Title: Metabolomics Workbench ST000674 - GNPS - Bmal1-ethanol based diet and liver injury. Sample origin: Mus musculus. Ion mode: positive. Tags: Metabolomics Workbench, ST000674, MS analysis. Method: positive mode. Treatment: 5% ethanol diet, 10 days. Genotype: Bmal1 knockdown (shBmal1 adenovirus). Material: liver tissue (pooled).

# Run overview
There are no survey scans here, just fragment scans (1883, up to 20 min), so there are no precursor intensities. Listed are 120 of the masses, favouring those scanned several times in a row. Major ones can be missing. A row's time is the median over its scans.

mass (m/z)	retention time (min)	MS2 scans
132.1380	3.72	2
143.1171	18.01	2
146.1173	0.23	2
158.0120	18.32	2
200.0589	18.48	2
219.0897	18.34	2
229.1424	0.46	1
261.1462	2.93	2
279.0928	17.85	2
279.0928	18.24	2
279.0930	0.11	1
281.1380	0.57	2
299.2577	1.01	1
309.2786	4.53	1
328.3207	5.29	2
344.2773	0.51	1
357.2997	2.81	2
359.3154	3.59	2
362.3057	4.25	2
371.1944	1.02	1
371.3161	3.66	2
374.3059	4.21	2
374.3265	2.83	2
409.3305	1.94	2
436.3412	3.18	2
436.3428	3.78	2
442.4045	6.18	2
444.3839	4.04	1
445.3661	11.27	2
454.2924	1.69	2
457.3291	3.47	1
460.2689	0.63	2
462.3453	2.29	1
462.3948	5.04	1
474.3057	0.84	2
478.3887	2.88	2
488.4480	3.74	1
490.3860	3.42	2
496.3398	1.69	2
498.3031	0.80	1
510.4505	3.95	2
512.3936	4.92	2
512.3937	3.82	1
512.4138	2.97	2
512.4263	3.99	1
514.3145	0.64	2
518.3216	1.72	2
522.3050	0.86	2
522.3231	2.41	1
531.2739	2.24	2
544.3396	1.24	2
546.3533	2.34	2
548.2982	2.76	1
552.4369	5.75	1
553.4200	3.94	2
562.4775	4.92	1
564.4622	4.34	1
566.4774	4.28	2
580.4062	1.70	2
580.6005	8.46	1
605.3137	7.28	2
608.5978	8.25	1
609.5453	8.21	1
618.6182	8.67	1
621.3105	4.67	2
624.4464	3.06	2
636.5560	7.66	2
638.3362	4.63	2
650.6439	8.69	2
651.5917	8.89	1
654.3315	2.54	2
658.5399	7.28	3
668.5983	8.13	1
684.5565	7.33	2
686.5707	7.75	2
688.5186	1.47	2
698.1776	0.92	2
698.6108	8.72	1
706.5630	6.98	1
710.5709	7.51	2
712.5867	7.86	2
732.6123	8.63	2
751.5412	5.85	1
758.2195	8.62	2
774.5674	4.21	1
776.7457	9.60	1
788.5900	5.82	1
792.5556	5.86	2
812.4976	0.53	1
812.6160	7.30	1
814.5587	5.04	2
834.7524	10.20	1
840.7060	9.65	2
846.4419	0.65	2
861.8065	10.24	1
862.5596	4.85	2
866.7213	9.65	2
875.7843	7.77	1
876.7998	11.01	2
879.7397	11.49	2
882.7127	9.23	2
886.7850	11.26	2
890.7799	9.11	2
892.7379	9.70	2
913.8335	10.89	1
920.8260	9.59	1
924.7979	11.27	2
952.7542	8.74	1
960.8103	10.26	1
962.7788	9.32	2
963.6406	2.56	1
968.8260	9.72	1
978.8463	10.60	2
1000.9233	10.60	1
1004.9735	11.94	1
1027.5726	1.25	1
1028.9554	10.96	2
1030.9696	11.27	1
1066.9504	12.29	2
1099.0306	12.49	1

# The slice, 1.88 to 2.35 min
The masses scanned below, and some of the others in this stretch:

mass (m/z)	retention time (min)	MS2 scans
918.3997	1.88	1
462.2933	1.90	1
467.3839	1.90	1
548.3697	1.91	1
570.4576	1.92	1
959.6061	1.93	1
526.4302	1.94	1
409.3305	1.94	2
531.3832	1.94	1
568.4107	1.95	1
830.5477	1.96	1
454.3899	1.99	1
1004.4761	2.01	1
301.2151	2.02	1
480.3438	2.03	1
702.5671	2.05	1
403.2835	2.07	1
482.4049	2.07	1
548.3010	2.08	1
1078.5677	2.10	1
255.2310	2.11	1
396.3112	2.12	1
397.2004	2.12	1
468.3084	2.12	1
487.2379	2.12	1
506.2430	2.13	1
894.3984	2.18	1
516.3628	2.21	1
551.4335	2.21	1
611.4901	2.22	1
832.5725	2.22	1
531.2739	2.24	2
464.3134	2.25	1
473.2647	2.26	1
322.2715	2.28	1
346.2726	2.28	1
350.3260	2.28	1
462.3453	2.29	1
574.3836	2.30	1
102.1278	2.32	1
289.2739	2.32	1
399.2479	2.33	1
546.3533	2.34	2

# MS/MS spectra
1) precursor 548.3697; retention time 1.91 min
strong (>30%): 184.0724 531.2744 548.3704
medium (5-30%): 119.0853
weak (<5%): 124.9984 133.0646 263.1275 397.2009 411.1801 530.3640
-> A weak lead: LPC 20:2, C28H54NO7P, [M+H]+. Confidence 0.53.
Peak assignments:
m/z 119.0853 C9H11+
m/z 184.0724 C5H15NO4P+
m/z 263.1275 C15H19O4+
m/z 548.3704 precursor

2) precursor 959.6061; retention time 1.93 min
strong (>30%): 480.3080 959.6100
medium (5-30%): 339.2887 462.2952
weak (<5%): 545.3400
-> Best ion formula, uncertain: C46H93N2O14P2+. Confidence 0.85. Likely class: Glycerophospholipids.
Peak assignments:
m/z 339.2887 C21H39O3+
m/z 480.3080 C23H47NO7P+
m/z 959.6100 precursor

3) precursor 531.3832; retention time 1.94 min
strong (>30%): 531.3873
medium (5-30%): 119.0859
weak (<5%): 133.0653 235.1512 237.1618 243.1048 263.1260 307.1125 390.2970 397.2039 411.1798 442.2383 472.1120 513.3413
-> Ion C27H56NaO8+, likely [M+Na]+ of C27H56O8; structure open. Confidence 0.80. Likely class: Organooxygen compounds. This ion alone may not settle the call.
Peak assignments:
m/z 119.0859 C9H11+
m/z 133.0653 C9H9O+
m/z 531.3873 precursor

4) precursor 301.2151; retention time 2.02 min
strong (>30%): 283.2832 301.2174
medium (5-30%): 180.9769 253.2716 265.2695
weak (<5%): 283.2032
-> Best ion formula, uncertain: C20H29O2+. May be an in-source fragment. Some main peaks are unassigned, so the spectrum may be mixed.

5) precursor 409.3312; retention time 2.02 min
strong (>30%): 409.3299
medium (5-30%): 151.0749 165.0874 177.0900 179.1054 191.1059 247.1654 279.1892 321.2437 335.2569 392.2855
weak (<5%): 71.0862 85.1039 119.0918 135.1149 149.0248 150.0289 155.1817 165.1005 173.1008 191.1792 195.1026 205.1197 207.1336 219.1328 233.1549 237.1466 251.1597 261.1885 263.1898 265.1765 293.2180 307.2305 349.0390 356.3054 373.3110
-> Best ion formula, uncertain: C25H45O4+.

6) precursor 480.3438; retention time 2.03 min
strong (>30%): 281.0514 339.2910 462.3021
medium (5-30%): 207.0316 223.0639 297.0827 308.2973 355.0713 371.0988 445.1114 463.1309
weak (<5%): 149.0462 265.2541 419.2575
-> The ion is C24H51NO6P+.

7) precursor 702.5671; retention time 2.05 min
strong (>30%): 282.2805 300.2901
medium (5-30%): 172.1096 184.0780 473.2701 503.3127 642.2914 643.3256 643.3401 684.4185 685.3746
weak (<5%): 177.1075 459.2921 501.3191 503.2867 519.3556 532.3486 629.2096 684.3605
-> Ranked ion formulas (unconfirmed): C43H76NO6+ 0.11.

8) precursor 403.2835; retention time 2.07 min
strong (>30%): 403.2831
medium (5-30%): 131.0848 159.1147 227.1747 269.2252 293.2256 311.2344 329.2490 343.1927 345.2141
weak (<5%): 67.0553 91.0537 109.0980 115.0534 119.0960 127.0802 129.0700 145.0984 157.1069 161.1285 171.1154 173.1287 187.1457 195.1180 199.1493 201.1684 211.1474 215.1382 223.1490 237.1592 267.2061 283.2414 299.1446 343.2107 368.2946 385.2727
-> Best ion formula, uncertain: C25H39O4+.

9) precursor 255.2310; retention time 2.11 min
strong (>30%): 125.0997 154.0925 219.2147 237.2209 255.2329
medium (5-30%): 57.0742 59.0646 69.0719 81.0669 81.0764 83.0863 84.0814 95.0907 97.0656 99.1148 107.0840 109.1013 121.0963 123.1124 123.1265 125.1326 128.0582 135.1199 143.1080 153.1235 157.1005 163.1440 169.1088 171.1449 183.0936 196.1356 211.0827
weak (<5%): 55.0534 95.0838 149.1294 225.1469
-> Losses from the precursor: H2O to 237.2209. By mass alone: 125.1326 C9H17+, 109.1013 C8H13+, 97.0656 C6H9O+, 83.0863 C6H11+, 55.0534 C4H7+.

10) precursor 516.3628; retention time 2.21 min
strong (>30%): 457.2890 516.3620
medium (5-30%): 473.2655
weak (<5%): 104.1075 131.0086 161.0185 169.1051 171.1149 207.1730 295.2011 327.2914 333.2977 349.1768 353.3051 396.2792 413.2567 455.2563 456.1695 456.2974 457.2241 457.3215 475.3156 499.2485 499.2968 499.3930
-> Losses from the precursor: C3H9N to 457.2890. By mass alone: 104.1075 C5H14NO+.

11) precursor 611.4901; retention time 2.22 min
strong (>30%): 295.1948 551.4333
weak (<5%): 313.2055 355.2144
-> Ranked ion formulas (unconfirmed): C35H68N2O4P+ 0.15.

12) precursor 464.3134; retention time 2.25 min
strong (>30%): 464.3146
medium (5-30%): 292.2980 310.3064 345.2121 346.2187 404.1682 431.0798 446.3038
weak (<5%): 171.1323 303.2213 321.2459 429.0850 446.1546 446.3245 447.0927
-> The ion is C23H47NO6P+.

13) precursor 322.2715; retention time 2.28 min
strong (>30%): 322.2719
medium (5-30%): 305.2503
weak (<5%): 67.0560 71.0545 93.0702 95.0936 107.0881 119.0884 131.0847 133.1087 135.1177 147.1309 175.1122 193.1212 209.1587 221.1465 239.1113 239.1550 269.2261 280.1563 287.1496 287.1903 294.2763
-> Losses from the precursor: CO to 294.2763. By mass alone: 93.0702 C7H9+.

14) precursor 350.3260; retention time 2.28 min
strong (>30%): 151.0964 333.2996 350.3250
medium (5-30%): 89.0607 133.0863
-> Tentatively 2-[2-(2-tridecoxyethoxy)ethoxy]ethanol, CCCCCCCCCCCCCOCCOCCOCCO or a related isomer (C19H40O4, [M+NH4]+). Confidence 0.51. Likely class: Organooxygen compounds.
Peak assignments:
m/z 151.0964 C6H15O4+
m/z 333.2996 C19H41O4+
m/z 350.3250 precursor

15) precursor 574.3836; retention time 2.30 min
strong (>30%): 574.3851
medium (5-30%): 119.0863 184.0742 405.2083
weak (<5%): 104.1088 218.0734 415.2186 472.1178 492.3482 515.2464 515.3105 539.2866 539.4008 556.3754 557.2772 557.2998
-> Best ion formula, uncertain: C28H58NNaO7P+.

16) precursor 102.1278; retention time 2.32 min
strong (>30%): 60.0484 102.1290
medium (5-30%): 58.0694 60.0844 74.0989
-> Best ion formula, uncertain: C6H16N+.

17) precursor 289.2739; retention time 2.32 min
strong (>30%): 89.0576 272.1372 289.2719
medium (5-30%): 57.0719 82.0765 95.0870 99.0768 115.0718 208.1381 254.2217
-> Best ion formula, uncertain: C17H37O3+. The call may need more than this one scan.

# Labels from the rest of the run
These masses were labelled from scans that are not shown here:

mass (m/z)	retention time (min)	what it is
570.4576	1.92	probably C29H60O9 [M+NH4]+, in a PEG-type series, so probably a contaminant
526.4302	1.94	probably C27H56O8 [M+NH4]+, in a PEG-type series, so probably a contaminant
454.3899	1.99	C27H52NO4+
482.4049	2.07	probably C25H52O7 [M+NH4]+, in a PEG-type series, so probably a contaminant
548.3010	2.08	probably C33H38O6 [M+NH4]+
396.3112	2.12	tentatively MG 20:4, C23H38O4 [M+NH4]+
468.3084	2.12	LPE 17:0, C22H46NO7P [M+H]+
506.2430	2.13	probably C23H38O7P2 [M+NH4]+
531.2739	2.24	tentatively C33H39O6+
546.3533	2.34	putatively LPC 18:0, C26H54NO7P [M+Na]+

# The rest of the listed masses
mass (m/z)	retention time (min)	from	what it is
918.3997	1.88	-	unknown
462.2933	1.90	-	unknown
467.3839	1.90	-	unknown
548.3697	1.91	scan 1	tentatively LPC 20:2, C28H54NO7P [M+H]+
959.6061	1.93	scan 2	tentatively C46H93N2O14P2+
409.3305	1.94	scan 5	tentatively C25H45O4+
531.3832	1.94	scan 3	probably C27H56O8 [M+Na]+
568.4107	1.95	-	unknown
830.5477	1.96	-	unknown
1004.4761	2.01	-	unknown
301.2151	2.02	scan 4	tentatively C20H29O2+ (the spectrum may be mixed)
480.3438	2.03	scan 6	probably C24H51NO6P+
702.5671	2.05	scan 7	unknown
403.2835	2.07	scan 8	tentatively C25H39O4+
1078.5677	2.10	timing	probably [2M+NH4]+ of the molecule that gives 548.3010 (C33H38O6)
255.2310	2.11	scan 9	unknown
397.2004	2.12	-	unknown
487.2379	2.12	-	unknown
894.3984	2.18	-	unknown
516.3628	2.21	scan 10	unknown
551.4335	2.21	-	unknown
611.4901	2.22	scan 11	unknown
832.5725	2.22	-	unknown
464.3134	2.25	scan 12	probably C23H47NO6P+
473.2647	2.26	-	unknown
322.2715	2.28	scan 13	unknown
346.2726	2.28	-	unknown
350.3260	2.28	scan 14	tentatively 2-[2-(2-tridecoxyethoxy)ethoxy]ethanol or an isomer, C19H40O4 [M+NH4]+, usually a lab contaminant
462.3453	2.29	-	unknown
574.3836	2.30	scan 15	tentatively C28H58NNaO7P+
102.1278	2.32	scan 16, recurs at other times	tentatively C6H16N+ (perhaps background, or a peak's tail)
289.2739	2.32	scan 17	tentatively C17H37O3+
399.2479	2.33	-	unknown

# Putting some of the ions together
- At 2.08 min, 2 masses probably come from one molecule, C33H38O6: 548.3010 [M+NH4]+ and 1078.5677 [2M+NH4]+.